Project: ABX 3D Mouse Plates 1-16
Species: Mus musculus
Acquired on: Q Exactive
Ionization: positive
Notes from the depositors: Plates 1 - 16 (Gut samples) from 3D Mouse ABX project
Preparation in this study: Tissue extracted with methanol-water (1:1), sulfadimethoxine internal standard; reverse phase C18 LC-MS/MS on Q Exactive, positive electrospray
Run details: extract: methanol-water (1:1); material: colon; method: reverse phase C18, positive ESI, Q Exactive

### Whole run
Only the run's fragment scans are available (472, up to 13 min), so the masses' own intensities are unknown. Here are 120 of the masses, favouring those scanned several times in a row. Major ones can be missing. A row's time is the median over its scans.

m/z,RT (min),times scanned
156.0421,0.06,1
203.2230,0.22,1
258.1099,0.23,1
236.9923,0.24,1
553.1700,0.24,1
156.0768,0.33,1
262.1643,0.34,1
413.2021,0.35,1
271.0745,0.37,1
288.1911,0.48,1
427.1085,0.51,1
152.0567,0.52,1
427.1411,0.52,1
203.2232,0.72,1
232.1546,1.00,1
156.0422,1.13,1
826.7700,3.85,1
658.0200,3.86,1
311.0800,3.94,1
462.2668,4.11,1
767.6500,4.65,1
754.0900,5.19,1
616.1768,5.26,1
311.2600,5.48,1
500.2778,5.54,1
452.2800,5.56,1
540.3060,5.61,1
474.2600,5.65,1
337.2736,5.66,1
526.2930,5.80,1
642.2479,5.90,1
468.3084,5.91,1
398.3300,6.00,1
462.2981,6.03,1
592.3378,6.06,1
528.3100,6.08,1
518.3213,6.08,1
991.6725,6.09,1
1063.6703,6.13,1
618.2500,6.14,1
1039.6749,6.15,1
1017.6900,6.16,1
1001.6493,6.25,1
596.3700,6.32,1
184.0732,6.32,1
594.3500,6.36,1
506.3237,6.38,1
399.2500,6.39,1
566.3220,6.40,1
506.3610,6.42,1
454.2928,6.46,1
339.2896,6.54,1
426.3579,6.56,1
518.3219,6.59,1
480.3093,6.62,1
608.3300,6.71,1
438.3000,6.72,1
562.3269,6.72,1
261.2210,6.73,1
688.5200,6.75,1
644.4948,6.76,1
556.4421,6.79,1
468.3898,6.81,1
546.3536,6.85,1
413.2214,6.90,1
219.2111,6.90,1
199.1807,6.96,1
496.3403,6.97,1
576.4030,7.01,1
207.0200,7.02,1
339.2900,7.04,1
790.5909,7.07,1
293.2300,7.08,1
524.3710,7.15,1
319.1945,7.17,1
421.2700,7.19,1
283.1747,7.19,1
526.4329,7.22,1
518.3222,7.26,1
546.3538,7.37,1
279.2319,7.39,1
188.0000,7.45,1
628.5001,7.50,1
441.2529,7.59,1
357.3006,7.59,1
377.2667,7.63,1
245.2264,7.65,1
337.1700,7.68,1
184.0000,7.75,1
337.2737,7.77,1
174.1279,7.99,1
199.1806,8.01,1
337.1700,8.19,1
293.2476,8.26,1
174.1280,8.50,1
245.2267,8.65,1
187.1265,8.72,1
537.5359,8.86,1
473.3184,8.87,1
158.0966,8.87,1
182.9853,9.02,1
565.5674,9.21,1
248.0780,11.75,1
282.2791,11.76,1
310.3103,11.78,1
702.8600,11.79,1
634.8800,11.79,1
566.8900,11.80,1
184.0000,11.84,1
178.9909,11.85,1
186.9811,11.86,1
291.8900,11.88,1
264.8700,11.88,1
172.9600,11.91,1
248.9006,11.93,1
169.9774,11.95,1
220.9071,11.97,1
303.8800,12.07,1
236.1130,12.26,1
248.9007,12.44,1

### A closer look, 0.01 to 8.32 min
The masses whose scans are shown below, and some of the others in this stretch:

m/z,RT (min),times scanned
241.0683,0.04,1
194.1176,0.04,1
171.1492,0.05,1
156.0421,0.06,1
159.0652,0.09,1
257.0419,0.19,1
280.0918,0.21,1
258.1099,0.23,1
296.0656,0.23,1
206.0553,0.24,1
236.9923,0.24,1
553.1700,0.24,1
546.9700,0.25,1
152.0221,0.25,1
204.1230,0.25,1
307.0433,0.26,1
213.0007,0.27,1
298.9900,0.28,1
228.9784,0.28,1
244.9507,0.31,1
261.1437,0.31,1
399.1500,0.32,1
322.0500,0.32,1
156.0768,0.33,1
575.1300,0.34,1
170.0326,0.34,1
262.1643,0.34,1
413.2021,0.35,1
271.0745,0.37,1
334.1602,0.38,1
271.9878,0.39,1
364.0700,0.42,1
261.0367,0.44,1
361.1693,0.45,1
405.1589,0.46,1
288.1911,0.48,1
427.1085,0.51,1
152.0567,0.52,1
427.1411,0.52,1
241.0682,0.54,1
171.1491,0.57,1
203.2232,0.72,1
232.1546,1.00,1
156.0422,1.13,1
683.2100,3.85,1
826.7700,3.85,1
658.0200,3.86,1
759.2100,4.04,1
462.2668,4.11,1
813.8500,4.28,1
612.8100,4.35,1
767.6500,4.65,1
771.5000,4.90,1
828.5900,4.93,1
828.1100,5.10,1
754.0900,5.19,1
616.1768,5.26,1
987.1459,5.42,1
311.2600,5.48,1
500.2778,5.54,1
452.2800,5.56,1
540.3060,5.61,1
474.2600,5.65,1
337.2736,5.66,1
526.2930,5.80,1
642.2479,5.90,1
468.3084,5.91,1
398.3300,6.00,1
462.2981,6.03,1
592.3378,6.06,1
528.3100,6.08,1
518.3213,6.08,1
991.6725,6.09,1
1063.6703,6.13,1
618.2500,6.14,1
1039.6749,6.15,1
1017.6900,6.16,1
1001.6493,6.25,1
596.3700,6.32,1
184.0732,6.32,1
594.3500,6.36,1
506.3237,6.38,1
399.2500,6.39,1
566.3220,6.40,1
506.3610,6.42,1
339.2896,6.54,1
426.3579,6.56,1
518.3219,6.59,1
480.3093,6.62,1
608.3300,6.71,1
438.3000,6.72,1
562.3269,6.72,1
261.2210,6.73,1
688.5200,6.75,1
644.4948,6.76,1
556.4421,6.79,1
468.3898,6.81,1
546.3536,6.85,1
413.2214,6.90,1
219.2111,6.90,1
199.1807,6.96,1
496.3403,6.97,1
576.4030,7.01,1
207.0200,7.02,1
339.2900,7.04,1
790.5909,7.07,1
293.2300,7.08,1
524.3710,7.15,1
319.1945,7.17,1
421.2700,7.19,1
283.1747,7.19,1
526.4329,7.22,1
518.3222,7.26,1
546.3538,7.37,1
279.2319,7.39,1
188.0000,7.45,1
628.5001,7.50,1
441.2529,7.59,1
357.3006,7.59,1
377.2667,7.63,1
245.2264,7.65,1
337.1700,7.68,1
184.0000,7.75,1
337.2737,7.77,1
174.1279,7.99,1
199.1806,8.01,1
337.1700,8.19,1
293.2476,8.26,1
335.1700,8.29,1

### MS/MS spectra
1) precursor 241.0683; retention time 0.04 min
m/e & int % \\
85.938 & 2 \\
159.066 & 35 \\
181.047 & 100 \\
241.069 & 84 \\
[M+Na]+ of C9H14O6; probably triacetin, CC(=O)OCC(COC(C)=O)OC(C)=O or a near isomer.
Fragment ions:
  159.066: C7H11O4+ loss of C2H3NaO2
  181.047: C7H10NaO4+ loss of C2H4O2
  241.069: precursor
Structure candidates for C9H14O6 [M+Na]+, most likely first:
  triacetin, CC(=O)OCC(COC(C)=O)OC(C)=O (44%)
  dimethyl 3-acetyloxypentanedioate, COC(=O)CC(CC(=O)OC)OC(C)=O (5%)
  not listed (51%)

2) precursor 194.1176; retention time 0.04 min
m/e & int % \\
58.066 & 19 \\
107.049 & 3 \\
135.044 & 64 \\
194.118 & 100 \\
[M]+ of C11H16NO2; best candidate, uncertain: (4-carboxyphenyl)methyl-trimethylazanium, C[N+](C)(C)Cc1ccc(C(=O)O)cc1.
Fragment ions:
  58.066: C3H8N+
  107.049: C7H7O+ loss of C4H9NO
  135.044: C8H7O2+ loss of C3H9N
  194.118: precursor
Structure candidates for C11H16NO2 [M]+, most likely first:
  (4-carboxyphenyl)methyl-trimethylazanium, C[N+](C)(C)Cc1ccc(C(=O)O)cc1 (58%)
  (3-carboxyphenyl)methyl-trimethylazanium, C[N+](C)(C)Cc1cccc(C(=O)O)c1 (6%)
  not listed (36%)

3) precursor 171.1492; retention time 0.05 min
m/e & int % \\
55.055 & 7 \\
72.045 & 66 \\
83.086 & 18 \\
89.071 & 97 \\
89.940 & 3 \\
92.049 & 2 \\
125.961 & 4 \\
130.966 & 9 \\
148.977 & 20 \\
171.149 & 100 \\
Likely formula C9H18N2O ([M+H]+, ion C9H19N2O+).
Fragment ions:
  55.055: C4H7+
  72.045: C3H6NO+ loss of C6H13N
  83.086: C6H11+ loss of C3H8N2O
  89.071: C3H9N2O+ loss of C6H10
  171.149: precursor
Structure candidates for C9H18N2O [M+H]+, most likely first:
  3-Cyclohexyl-1,1-dimethylurea, CN(C)C(=O)NC1CCCCC1 (28%)
  not listed (72%)

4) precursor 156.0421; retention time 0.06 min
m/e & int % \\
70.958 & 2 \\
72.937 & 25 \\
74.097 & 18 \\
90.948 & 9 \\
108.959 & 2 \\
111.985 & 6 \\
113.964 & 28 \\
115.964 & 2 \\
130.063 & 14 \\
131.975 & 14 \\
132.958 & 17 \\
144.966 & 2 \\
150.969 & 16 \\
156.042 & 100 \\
Reads as inorganic or metal-containing ion. This scan alone may not settle the call.

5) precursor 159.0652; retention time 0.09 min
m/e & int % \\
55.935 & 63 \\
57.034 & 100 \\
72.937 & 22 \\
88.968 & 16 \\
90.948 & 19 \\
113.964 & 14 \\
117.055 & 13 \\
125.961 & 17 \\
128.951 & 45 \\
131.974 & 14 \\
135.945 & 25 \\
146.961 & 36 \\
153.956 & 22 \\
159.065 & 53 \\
Tentative composition C7H11O4+. Possibly formed in the source. Much of the strong signal is not assigned to this ion.

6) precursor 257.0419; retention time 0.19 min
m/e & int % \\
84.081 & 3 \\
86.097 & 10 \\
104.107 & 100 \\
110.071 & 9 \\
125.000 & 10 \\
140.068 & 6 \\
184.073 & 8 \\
Tentative composition C7H14O8P+. This ion alone may not settle the call. Much of the strong signal is not assigned to this ion.

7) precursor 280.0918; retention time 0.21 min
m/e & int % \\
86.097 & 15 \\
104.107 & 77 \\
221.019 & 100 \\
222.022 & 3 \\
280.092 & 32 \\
Glycero-3-phosphocholine, C[N+](C)(C)CCOP(=O)([O-])OCC(O)CO; C8H20NO6P, [M+Na]+. No standard was run. Class: Glycerophospholipids.
Fragment ions:
  86.097: C5H12N+
  104.107: C5H14NO+ choline
  221.019: C5H11NaO6P+ (*CCOP(=O)([O-])OCC(O)CO)
  280.092: precursor
Structure candidates for C8H20NO6P [M+Na]+, most likely first:
  Glycero-3-phosphocholine, C[N+](C)(C)CCOP(=O)([O-])OCC(O)CO (98%)
  not listed (2%)

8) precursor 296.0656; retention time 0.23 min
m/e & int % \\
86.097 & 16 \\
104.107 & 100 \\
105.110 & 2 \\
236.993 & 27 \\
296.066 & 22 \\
Elutes with scan 7, and the two masses fit one molecule, C8H20NO6P, as [M+Na]+ there and [M+K]+ here. [M+K]+ of C8H20NO6P, probably Glycero-3-phosphocholine, C[N+](C)(C)CCOP(=O)([O-])OCC(O)CO. Class: Glycerophospholipids.
Fragment ions:
  86.097: C5H12N+
  104.107: C5H14NO+ choline
  236.993: C5H11KO6P+ (*CCOP(=O)([O-])OCC(O)CO)
  296.066: precursor
Structure candidates for C8H20NO6P [M+K]+, most likely first:
  Glycero-3-phosphocholine, C[N+](C)(C)CCOP(=O)([O-])OCC(O)CO (87%)
  not listed (13%)

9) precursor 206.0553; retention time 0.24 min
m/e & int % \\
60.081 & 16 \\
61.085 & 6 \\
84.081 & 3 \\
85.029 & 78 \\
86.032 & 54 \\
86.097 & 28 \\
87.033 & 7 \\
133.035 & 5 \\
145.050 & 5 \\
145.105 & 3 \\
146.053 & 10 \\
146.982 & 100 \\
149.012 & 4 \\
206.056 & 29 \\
[M+Na]+ of C5H14NO4P; best candidate, uncertain: Phosphocholine, C[N+](C)(C)CCOP(=O)([O-])O.
Fragment ions:
  60.081: C3H10N+
  86.097: C5H12N+
  146.982: C2H5NaO4P+ loss of C3H9N
  206.056: precursor
Structure candidates for C5H14NO4P [M+Na]+, most likely first:
  Phosphocholine, C[N+](C)(C)CCOP(=O)([O-])O (67%)
  not listed (33%)

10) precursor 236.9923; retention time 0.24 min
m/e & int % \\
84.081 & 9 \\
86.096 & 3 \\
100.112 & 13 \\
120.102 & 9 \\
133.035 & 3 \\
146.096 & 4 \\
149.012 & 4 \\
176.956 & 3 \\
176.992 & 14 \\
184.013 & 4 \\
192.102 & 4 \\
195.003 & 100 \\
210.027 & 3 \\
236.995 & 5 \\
Unknown.

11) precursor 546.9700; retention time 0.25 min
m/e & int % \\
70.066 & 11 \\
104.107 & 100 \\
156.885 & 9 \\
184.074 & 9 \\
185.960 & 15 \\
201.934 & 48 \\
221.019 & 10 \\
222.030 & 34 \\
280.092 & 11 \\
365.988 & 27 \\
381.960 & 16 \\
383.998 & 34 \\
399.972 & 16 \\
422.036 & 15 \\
Low-mass fragments fit 104.107 C5H14NO+, 70.066 C4H8N+. Commonly read as 104.107 (choline), though other structures fit.

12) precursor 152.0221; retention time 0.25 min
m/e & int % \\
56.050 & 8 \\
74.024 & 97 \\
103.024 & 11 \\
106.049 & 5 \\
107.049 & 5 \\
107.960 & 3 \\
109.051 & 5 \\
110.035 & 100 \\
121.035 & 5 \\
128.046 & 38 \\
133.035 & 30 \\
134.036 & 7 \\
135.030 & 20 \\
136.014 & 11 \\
Low-mass fragments fit 74.024 C2H4NO2+.

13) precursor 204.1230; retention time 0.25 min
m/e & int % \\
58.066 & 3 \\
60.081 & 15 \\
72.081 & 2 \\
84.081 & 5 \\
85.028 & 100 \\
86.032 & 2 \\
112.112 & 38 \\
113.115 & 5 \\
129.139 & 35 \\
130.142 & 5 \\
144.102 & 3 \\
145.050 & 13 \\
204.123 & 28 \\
Tentatively Acetylcarnitine, CC(=O)OC(CC(=O)O)C[N+](C)(C)C or a related isomer (C9H18NO4, [M]+).
Fragment ions:
  60.081: C3H10N+
  84.081: C5H10N+
  85.028: C4H5O2+
  112.112: C7H14N+ loss of C2H4O4
  145.050: C6H9O4+ loss of C3H9N
  204.123: precursor

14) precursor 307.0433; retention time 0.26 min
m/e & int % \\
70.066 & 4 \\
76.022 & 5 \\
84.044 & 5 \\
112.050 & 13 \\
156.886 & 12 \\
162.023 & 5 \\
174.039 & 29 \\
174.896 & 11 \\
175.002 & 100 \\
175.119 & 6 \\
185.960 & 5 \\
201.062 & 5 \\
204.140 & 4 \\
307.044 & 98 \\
Losses from the precursor: C5H8O4 to 175.002. Low-mass fragments fit 112.050 C4H6N3O+.

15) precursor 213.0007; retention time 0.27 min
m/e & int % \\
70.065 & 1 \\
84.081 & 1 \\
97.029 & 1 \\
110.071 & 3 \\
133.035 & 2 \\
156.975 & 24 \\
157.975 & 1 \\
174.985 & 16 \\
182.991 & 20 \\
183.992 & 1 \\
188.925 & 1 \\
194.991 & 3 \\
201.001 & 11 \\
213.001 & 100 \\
Losses from the precursor: H2O to 194.991, CH2O to 182.991. Candidate ion formulas, none certain: C6H6NaO7+, score 0.60. The first would be C6H6O7 as [M+Na]+. Assuming C6H6NaO7+: assigned ions: 194.991 C6H4NaO6+, 182.991 C5H4NaO6+, 156.975 C3H2NaO6+.

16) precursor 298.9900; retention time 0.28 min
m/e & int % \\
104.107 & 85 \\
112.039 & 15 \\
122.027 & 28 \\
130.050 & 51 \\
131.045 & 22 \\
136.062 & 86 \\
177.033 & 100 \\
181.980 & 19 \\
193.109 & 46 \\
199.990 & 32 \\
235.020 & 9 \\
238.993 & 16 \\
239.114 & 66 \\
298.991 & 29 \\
No annotation.

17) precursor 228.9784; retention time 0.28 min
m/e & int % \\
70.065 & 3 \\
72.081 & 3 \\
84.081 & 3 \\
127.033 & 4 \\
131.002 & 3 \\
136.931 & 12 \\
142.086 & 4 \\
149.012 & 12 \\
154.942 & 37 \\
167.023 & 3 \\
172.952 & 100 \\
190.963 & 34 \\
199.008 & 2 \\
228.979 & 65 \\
Reads as inorganic or metal-containing ion. This scan alone may not settle the call.

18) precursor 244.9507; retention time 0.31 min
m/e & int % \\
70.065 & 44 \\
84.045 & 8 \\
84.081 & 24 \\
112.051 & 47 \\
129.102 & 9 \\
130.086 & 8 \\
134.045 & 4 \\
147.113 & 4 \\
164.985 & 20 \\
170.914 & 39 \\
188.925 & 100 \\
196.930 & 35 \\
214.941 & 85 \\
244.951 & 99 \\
Reads as inorganic or metal-containing ion. This scan alone may not settle the call.

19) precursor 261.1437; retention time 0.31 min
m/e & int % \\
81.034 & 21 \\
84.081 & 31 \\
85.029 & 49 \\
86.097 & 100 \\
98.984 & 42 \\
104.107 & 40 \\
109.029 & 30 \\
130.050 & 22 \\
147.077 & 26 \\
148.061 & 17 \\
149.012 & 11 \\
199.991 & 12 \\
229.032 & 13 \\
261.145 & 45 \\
Likely formula C11H20N2O5 ([M+H]+, ion C11H21N2O5+). Class: Carboxylic acids and derivatives.
Fragment ions:
  81.034: C5H5O+
  84.081: C5H10N+
  85.029: C4H5O2+
  86.097: C5H12N+
  104.107: C5H14NO+
  109.029: C6H5O2+
  130.050: C5H8NO3+
  147.077: C5H11N2O3+
  148.061: C5H10NO4+
  261.145: precursor

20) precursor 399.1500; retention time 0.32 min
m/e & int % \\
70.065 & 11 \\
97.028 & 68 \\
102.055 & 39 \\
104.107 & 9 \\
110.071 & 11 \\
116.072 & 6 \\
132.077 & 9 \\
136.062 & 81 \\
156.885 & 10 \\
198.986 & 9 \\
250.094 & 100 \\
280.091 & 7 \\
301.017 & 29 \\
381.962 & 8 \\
Low-mass fragments fit 136.062 C5H6N5+, 110.071 C5H8N3+, 104.107 C5H14NO+, 102.055 C4H8NO2+, 97.028 C5H5O2+, 70.065 C4H8N+. Commonly read as 136.062 (protonated adenine), though other structures fit.

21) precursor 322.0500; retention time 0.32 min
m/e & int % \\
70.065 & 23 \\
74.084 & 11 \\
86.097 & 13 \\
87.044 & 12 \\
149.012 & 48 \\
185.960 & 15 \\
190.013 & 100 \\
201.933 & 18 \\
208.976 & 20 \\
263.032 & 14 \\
Low-mass fragments fit 87.044 C4H7O2+, 86.097 C5H12N+, 70.065 C4H8N+. Commonly read as 70.065 (proline immonium), though other structures fit.

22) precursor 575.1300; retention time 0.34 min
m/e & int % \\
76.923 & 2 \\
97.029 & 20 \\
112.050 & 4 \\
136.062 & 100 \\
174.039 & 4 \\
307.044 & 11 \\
Low-mass fragments fit 136.062 C5H6N5+, 97.029 C5H5O2+. Commonly read as 136.062 (protonated adenine), though other structures fit.

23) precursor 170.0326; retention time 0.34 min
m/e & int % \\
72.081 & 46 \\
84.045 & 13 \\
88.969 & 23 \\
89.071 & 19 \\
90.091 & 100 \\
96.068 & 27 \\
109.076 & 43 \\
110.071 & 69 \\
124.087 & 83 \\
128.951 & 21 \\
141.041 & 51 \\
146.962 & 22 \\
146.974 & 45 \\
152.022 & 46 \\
Reads as inorganic or metal-containing ion. This scan alone may not settle the call.

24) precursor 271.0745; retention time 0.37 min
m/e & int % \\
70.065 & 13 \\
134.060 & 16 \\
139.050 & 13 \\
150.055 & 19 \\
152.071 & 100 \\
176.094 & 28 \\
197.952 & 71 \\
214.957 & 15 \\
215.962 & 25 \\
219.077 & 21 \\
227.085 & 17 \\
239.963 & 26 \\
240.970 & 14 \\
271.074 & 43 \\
Likely formula C11H14N2O4S ([M+H]+, ion C11H15N2O4S+). This scan alone may not settle the call.
Fragment ions:
  70.065: C4H8N+
  134.060: C8H8NO+
  139.050: C6H7N2O2+
  150.055: C8H8NO2+
  152.071: C8H10NO2+
  176.094: C10H12N2O+•
  219.077: C11H11N2O3+
  227.085: C10H15N2O2S+ loss of CO2
  271.074: precursor
Structure candidates for C11H14N2O4S [M+H]+, most likely first:
  Cc1ncc(CO)c(C2NC(C(=O)O)CS2)c1O (17%)
  Cc1ncc(CO)c(C=NC(CS)C(=O)O)c1O (in silico) (3%)
  not listed (80%)

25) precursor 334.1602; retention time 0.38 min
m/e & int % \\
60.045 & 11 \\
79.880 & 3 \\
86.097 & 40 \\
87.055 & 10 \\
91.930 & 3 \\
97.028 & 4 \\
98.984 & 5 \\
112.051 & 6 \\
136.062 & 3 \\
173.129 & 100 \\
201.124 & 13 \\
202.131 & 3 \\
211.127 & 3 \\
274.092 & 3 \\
Likely formula C13H23N3O7 ([M+H]+, ion C13H24N3O7+). Class: Polypeptides.
Fragment ions:
  60.045: C2H6NO+
  86.097: C5H12N+
  87.055: C3H7N2O+
  112.051: C4H6N3O+
  173.129: C8H17N2O2+
  201.124: C9H17N2O3+
Structure candidates for C13H23N3O7 [M+H]+, most likely first:
  Ser-Leu-Asp, CC(C)CC(NC(=O)C(N)CO)C(=O)NC(CC(=O)O)C(=O)O (11%)
  Ser-Ile-Asp, CCC(C)C(NC(=O)C(N)CO)C(=O)NC(CC(=O)O)C(=O)O (3%)
  not listed (86%)

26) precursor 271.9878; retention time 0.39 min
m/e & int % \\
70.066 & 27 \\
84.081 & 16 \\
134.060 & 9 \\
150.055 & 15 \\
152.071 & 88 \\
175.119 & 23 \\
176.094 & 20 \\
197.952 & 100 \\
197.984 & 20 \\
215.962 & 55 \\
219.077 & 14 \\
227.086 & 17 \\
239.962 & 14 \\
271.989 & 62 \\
Likely formula C11H7Cl2NO3 ([M+H]+, ion C11H8Cl2NO3+).

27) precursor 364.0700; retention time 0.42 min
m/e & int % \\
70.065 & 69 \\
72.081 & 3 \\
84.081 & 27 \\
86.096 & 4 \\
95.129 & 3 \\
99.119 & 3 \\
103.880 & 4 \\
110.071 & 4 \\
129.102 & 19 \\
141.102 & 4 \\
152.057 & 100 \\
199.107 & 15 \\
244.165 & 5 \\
Low-mass fragments fit 129.102 C6H13N2O+, 84.081 C5H10N+, 70.065 C4H8N+. Commonly read as 84.081 (lysine or pipecolate immonium), 70.065 (proline immonium), though other structures fit.

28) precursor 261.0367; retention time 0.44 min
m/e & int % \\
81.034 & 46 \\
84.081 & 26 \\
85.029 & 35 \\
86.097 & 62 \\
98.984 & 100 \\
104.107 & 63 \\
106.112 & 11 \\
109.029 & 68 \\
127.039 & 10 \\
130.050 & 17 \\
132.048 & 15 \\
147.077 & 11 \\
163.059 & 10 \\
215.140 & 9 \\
Losses from the precursor: H3PO4 to 163.059, C6H10O5 to 98.984. Low-mass fragments fit 130.050 C5H8NO3+, 127.039 C6H7O3+, 109.029 C6H5O2+, 85.029 C4H5O2+, 84.081 C5H10N+, 81.034 C5H5O+. Commonly read as 84.081 (lysine or pipecolate immonium), though other structures fit.

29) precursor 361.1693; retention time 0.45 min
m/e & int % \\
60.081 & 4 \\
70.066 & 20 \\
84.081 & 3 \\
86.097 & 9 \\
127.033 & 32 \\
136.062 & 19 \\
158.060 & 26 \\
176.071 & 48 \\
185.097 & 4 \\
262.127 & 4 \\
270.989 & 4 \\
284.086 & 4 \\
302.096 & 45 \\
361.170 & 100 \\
Losses from the precursor: C3H9N to 302.096. Candidate ion formulas, none certain: C18H25N4O2S+, score 0.56. The first would be C18H24N4O2S as [M+H]+. Assuming C18H25N4O2S+: assigned ions: 302.096 C15H16N3O2S+, 284.086 C15H14N3OS+, 262.127 C15H20NOS+, 185.097 C13H13O+, 176.071 C10H10NO2+, 158.060 C10H8NO+, 127.033 C5H7N2S+, 86.097 C5H12N+, 84.081 C5H10N+, 70.066 C4H8N+, 60.081 C3H10N+.

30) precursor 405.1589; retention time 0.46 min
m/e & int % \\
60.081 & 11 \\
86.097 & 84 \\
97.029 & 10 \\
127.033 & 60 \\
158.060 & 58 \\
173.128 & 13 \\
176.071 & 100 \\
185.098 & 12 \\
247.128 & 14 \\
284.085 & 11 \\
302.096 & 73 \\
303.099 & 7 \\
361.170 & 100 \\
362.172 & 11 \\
Losses from the precursor: CO2 to 361.170. Candidate ion formulas, none certain: C19H25N4O4S+, score 0.68. The first would be C19H24N4O4S as [M+H]+. Assuming C19H25N4O4S+: assigned product ions: 361.170 C18H25N4O2S+, 302.096 C15H16N3O2S+, 284.085 C15H14N3OS+, 176.071 C10H10NO2+, 173.128 C8H17N2O2+, 158.060 C10H8NO+, 127.033 C5H7N2S+, 97.029 C5H5O2+, 86.097 C5H12N+, 60.081 C3H10N+.

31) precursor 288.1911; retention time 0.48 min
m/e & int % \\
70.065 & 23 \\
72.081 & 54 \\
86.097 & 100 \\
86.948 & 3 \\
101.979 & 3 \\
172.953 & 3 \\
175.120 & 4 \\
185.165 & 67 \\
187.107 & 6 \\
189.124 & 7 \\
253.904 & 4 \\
Tentatively Ile-Val-Gly, CCC(C)C(N)C(=O)NC(C(=O)NCC(=O)O)C(C)C or a related isomer (C13H25N3O4, [M+H]+). Class: Polypeptides.
Fragment ions:
  70.065: C4H8N+
  72.081: C4H10N+
  86.097: C5H12N+
  185.165: C10H21N2O+
  187.107: C8H15N2O3+
  189.124: C8H17N2O3+ loss of C5H9NO
Structure candidates for C13H25N3O4 [M+H]+, most likely first:
  Ile-Val-Gly, CCC(C)C(N)C(=O)NC(C(=O)NCC(=O)O)C(C)C (43%)
  Val-Ile-Gly, CCC(C)C(NC(=O)C(N)C(C)C)C(=O)NCC(=O)O (4%)
  not listed (53%)

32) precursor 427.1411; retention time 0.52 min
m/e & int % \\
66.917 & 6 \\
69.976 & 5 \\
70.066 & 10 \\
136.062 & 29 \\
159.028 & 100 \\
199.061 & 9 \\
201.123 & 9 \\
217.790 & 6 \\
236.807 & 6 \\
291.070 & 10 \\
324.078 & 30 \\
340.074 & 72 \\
Low-mass fragments fit 136.062 C5H6N5+, 70.066 C4H8N+. Commonly read as 136.062 (protonated adenine), though other structures fit.

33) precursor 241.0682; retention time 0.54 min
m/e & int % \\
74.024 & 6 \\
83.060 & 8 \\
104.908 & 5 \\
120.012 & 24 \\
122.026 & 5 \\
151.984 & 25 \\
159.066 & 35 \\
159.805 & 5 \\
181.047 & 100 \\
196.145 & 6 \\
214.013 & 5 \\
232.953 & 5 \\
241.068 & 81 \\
[M+Na]+ of C9H14O6; probably triacetin, CC(=O)OCC(COC(C)=O)OC(C)=O or a near isomer. This scan alone may not settle the call.
Fragment ions:
  159.066: C7H11O4+ loss of C2H3NaO2
  181.047: C7H10NaO4+ loss of C2H4O2
  241.068: precursor
Structure candidates for C9H14O6 [M+Na]+, most likely first:
  triacetin, CC(=O)OCC(COC(C)=O)OC(C)=O (40%)
  dimethyl 3-acetyloxypentanedioate, COC(=O)CC(CC(=O)OC)OC(C)=O (6%)
  not listed (54%)

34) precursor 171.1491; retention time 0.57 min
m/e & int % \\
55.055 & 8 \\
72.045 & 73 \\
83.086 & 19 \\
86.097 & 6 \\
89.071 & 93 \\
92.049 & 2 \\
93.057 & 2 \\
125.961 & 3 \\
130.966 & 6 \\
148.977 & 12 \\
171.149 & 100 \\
Likely formula C9H18N2O ([M+H]+, ion C9H19N2O+).
Fragment ions:
  55.055: C4H7+
  72.045: C3H6NO+ loss of C6H13N
  83.086: C6H11+ loss of C3H8N2O
  86.097: C5H12N+ loss of C4H7NO
  89.071: C3H9N2O+ loss of C6H10
  171.149: precursor
Structure candidates for C9H18N2O [M+H]+, most likely first:
  3-Cyclohexyl-1,1-dimethylurea, CN(C)C(=O)NC1CCCCC1 (28%)
  not listed (72%)

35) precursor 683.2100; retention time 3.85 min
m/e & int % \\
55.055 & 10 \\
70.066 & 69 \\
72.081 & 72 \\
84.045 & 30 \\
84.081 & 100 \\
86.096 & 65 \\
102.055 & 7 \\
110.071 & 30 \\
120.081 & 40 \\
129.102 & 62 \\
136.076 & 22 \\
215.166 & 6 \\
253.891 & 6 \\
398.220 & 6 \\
Low-mass fragments fit 136.076 C8H10NO+, 129.102 C6H13N2O+, 120.081 C8H10N+, 110.071 C5H8N3+, 102.055 C4H8NO2+, 86.096 C5H12N+, 84.081 C5H10N+, 84.045 C4H6NO+, 72.081 C4H10N+, 70.066 C4H8N+, 55.055 C4H7+. Commonly read as 136.076 (tyrosine immonium), 120.081 (phenylalanine immonium), 110.071 (histidine immonium), though other structures fit. Candidate ion formulas, none certain: C21H39N4O21+, score 0.28.

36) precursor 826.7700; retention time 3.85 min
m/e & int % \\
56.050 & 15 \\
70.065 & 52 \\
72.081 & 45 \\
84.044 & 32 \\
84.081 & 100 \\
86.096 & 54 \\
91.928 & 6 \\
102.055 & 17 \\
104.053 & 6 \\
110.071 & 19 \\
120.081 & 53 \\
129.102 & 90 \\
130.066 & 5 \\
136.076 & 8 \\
Low-mass fragments fit 136.076 C8H10NO+, 130.066 C9H8N+, 129.102 C6H13N2O+, 120.081 C8H10N+, 110.071 C5H8N3+, 102.055 C4H8NO2+, 86.096 C5H12N+, 84.081 C5H10N+, 84.044 C4H6NO+, 72.081 C4H10N+, 70.065 C4H8N+, 56.050 C3H6N+. Commonly read as 120.081 (phenylalanine immonium), 110.071 (histidine immonium), 86.096 (leucine or isoleucine immonium), though other structures fit.

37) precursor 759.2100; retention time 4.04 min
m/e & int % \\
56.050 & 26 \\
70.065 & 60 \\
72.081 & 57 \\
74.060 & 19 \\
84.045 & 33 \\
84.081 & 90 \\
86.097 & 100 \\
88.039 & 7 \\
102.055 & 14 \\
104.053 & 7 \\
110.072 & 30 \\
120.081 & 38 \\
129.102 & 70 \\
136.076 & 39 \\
Low-mass fragments fit 136.076 C8H10NO+, 129.102 C6H13N2O+, 120.081 C8H10N+, 110.072 C5H8N3+, 102.055 C4H8NO2+, 88.039 C3H6NO2+, 86.097 C5H12N+, 84.081 C5H10N+, 84.045 C4H6NO+, 74.060 C3H8NO+, 72.081 C4H10N+, 70.065 C4H8N+, 56.050 C3H6N+. Commonly read as 136.076 (tyrosine immonium), 120.081 (phenylalanine immonium), 110.072 (histidine immonium), though other structures fit.

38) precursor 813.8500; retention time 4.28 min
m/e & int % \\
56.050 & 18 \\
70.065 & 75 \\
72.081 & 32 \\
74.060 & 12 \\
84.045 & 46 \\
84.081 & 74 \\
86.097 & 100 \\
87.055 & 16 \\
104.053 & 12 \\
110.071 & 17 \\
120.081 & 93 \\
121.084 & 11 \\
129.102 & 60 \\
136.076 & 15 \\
Low-mass fragments fit 136.076 C8H10NO+, 129.102 C6H13N2O+, 120.081 C8H10N+, 110.071 C5H8N3+, 87.055 C3H7N2O+, 86.097 C5H12N+, 84.081 C5H10N+, 84.045 C4H6NO+, 74.060 C3H8NO+, 72.081 C4H10N+, 70.065 C4H8N+, 56.050 C3H6N+. Commonly read as 120.081 (phenylalanine immonium), 110.071 (histidine immonium), 86.097 (leucine or isoleucine immonium), though other structures fit.

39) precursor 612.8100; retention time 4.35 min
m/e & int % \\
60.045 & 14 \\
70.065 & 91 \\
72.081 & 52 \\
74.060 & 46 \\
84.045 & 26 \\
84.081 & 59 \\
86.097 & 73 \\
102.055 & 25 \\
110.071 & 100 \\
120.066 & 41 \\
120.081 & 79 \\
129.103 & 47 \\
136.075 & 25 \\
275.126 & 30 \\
Low-mass fragments fit 129.103 C6H13N2O+, 120.081 C8H10N+, 120.066 C4H10NO3+, 110.071 C5H8N3+, 102.055 C4H8NO2+, 86.097 C5H12N+, 84.081 C5H10N+, 84.045 C4H6NO+, 74.060 C3H8NO+, 72.081 C4H10N+, 70.065 C4H8N+, 60.045 C2H6NO+. Commonly read as 120.081 (phenylalanine immonium), 110.071 (histidine immonium), 86.097 (leucine or isoleucine immonium), though other structures fit.

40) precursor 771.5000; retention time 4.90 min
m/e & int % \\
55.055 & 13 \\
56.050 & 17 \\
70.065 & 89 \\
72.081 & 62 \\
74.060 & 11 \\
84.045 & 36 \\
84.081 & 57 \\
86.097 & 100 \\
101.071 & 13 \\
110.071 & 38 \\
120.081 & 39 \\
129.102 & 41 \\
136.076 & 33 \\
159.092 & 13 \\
Low-mass fragments fit 159.092 C10H11N2+, 136.076 C8H10NO+, 129.102 C6H13N2O+, 120.081 C8H10N+, 110.071 C5H8N3+, 101.071 C4H9N2O+, 86.097 C5H12N+, 84.081 C5H10N+, 84.045 C4H6NO+, 74.060 C3H8NO+, 72.081 C4H10N+, 70.065 C4H8N+, 56.050 C3H6N+, 55.055 C4H7+. Commonly read as 136.076 (tyrosine immonium), 120.081 (phenylalanine immonium), 110.071 (histidine immonium), though other structures fit.

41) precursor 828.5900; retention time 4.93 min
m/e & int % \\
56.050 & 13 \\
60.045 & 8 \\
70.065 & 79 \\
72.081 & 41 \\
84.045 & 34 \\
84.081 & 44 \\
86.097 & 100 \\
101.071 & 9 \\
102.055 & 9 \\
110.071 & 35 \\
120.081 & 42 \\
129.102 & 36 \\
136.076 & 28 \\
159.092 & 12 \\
Low-mass fragments fit 159.092 C10H11N2+, 136.076 C8H10NO+, 129.102 C6H13N2O+, 120.081 C8H10N+, 110.071 C5H8N3+, 102.055 C4H8NO2+, 101.071 C4H9N2O+, 86.097 C5H12N+, 84.081 C5H10N+, 84.045 C4H6NO+, 72.081 C4H10N+, 70.065 C4H8N+, 60.045 C2H6NO+, 56.050 C3H6N+. Commonly read as 136.076 (tyrosine immonium), 120.081 (phenylalanine immonium), 110.071 (histidine immonium), though other structures fit.

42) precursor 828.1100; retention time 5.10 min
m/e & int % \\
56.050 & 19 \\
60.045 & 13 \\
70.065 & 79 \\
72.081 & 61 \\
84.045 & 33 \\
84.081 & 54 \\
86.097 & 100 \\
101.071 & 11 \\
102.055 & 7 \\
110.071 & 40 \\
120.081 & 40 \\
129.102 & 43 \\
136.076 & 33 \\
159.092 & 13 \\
Low-mass fragments fit 159.092 C10H11N2+, 136.076 C8H10NO+, 129.102 C6H13N2O+, 120.081 C8H10N+, 110.071 C5H8N3+, 102.055 C4H8NO2+, 101.071 C4H9N2O+, 86.097 C5H12N+, 84.081 C5H10N+, 84.045 C4H6NO+, 72.081 C4H10N+, 70.065 C4H8N+, 60.045 C2H6NO+, 56.050 C3H6N+. Commonly read as 136.076 (tyrosine immonium), 120.081 (phenylalanine immonium), 110.071 (histidine immonium), though other structures fit.

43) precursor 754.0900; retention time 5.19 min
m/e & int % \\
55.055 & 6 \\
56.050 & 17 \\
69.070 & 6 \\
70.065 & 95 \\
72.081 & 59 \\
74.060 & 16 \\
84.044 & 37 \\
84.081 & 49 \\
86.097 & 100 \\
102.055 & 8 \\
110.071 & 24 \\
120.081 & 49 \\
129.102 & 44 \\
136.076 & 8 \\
Low-mass fragments fit 136.076 C8H10NO+, 129.102 C6H13N2O+, 120.081 C8H10N+, 110.071 C5H8N3+, 102.055 C4H8NO2+, 86.097 C5H12N+, 84.081 C5H10N+, 84.044 C4H6NO+, 74.060 C3H8NO+, 72.081 C4H10N+, 70.065 C4H8N+, 69.070 C5H9+, 56.050 C3H6N+, 55.055 C4H7+. Commonly read as 120.081 (phenylalanine immonium), 110.071 (histidine immonium), 86.097 (leucine or isoleucine immonium), though other structures fit.

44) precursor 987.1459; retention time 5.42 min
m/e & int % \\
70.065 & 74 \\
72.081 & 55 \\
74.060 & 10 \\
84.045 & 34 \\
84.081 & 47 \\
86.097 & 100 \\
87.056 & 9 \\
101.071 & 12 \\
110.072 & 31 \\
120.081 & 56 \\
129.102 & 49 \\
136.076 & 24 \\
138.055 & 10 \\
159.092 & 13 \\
Low-mass fragments fit 159.092 C10H11N2+, 138.055 C7H8NO2+, 136.076 C8H10NO+, 129.102 C6H13N2O+, 120.081 C8H10N+, 110.072 C5H8N3+, 101.071 C4H9N2O+, 87.056 C3H7N2O+, 86.097 C5H12N+, 84.081 C5H10N+, 84.045 C4H6NO+, 74.060 C3H8NO+, 72.081 C4H10N+, 70.065 C4H8N+. Commonly read as 136.076 (tyrosine immonium), 120.081 (phenylalanine immonium), 110.072 (histidine immonium), though other structures fit.

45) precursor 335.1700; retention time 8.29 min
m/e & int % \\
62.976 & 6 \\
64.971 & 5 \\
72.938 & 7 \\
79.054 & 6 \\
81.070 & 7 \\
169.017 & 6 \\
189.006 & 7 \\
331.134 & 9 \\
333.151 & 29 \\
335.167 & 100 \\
Low-mass fragments fit 81.070 C6H9+, 79.054 C6H7+.

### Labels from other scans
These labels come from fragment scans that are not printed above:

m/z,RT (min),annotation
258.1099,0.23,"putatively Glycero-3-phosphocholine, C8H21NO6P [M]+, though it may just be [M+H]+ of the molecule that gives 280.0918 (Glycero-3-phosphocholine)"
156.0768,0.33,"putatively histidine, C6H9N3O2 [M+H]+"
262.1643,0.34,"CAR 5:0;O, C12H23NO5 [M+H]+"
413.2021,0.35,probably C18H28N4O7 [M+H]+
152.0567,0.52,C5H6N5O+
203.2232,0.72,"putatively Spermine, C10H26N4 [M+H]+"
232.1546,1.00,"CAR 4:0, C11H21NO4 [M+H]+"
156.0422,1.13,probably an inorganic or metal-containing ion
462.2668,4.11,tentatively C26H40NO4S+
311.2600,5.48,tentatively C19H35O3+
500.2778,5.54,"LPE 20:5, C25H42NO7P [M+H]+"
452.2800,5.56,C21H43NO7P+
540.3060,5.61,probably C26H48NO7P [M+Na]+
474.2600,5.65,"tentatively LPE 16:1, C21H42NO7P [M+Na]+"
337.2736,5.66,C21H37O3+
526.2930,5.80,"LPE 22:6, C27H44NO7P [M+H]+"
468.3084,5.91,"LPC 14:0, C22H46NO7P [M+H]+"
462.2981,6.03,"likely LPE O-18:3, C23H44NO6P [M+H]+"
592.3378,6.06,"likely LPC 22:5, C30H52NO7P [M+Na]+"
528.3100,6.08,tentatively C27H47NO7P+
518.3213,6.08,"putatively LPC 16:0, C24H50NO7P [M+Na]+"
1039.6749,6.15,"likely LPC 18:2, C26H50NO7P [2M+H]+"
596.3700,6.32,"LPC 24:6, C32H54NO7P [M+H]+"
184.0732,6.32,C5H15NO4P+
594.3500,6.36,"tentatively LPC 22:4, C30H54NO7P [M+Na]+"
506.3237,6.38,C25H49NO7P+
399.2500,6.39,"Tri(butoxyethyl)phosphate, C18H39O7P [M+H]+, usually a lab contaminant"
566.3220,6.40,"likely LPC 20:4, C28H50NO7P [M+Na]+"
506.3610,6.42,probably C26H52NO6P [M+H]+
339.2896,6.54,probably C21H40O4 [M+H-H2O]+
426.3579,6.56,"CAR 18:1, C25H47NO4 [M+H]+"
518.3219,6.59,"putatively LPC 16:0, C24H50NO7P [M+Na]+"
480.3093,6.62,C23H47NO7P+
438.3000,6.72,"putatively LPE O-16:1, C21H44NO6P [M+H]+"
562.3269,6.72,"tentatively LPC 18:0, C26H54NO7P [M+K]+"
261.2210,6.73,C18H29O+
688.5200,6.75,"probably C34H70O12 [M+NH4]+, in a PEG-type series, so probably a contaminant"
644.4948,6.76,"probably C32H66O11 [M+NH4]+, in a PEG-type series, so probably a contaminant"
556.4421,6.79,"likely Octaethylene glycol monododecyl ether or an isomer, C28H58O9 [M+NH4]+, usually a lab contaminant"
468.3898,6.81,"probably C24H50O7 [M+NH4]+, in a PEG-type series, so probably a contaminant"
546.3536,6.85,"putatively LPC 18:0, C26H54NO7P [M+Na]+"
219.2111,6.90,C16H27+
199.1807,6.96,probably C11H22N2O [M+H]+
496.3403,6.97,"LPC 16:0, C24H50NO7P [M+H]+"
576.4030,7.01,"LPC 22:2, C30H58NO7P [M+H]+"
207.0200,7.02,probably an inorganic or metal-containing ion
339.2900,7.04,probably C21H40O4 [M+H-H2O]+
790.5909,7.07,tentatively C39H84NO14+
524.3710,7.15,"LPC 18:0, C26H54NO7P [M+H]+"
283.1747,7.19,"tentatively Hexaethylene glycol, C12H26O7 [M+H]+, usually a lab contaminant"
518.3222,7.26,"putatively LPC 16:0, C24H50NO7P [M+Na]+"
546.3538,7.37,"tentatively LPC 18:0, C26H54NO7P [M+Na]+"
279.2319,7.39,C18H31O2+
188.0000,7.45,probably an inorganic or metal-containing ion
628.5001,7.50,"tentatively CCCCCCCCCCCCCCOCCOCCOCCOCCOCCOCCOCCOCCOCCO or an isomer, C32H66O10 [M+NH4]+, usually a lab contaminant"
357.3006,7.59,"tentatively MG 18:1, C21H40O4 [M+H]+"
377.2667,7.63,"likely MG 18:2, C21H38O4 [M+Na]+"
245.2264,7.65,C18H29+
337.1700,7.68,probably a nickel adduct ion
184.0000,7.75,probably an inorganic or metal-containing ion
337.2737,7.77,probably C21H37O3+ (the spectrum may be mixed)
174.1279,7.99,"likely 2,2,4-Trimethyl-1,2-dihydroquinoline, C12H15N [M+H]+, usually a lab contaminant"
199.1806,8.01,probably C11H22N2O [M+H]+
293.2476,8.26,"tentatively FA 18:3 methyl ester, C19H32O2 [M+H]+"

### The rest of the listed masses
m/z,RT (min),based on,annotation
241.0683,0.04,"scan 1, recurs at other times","likely triacetin or an isomer, C9H14O6 [M+Na]+ (perhaps background, or a peak's tail)"
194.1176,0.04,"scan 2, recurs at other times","tentatively (4-carboxyphenyl)methyl-trimethylazanium, C11H16NO2 [M]+, usually a lab contaminant (perhaps background, or a peak's tail)"
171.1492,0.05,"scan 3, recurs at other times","probably C9H18N2O [M+H]+ (perhaps background, or a peak's tail)"
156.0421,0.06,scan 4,probably an inorganic or metal-containing ion
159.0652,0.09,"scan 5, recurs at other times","tentatively C7H11O4+ (the spectrum may be mixed) (perhaps background, or a peak's tail)"
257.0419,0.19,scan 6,tentatively C7H14O8P+ (the spectrum may be mixed)
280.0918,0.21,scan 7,"Glycero-3-phosphocholine, C8H20NO6P [M+Na]+"
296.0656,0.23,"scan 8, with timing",probably [M+K]+ of the molecule that gives 280.0918 (Glycero-3-phosphocholine)
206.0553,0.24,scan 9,"tentatively Phosphocholine, C5H14NO4P [M+Na]+"
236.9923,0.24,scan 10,unlabelled
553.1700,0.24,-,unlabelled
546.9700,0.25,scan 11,unlabelled
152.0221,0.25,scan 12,unlabelled
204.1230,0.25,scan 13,"tentatively Acetylcarnitine or an isomer, C9H18NO4 [M]+"
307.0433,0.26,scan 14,unlabelled
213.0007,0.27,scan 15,unlabelled
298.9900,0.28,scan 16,unlabelled
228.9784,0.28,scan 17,probably an inorganic or metal-containing ion
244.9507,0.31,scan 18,probably an inorganic or metal-containing ion
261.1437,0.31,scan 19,probably C11H20N2O5 [M+H]+
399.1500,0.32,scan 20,unlabelled
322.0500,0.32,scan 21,unlabelled
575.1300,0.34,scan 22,unlabelled
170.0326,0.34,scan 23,probably an inorganic or metal-containing ion
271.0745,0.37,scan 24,probably C11H14N2O4S [M+H]+
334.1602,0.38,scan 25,probably C13H23N3O7 [M+H]+
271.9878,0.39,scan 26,probably C11H7Cl2NO3 [M+H]+
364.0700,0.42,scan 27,unlabelled
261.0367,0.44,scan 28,unlabelled
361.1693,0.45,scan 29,unlabelled
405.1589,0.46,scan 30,unlabelled
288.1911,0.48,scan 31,"tentatively Ile-Val-Gly or an isomer, C13H25N3O4 [M+H]+"
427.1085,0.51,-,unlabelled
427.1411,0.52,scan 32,unlabelled
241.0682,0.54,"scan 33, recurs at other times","likely triacetin or an isomer, C9H14O6 [M+Na]+ (perhaps background, or a peak's tail)"
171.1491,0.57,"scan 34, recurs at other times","probably C9H18N2O [M+H]+ (perhaps background, or a peak's tail)"
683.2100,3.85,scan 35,unlabelled
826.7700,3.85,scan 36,unlabelled
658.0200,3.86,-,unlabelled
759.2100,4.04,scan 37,unlabelled
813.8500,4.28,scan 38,unlabelled
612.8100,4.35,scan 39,unlabelled
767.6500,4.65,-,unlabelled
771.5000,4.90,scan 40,unlabelled
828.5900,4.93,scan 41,unlabelled
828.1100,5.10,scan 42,unlabelled
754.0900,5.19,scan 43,unlabelled
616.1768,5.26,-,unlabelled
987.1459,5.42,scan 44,unlabelled
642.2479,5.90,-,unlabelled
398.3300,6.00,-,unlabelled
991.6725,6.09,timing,probably [2M+H]+ of the molecule that gives 518.3213 (putatively LPC 16:0)
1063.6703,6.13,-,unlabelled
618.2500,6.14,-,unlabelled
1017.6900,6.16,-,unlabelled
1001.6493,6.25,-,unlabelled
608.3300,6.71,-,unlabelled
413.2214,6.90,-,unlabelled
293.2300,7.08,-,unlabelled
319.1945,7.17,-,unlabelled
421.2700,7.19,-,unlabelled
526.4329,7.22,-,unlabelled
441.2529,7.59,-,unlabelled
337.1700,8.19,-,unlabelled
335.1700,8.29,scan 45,unlabelled

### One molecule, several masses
- At 0.21 min, 2 masses probably come from one molecule, Glycero-3-phosphocholine (C8H20NO6P): 280.0918 [M+Na]+ and 296.0656 [M+K]+.
- At 6.08 min, 2 masses probably come from one molecule, putatively LPC 16:0 (C24H50NO7P): 518.3213 [M+Na]+ and 991.6725 [2M+H]+.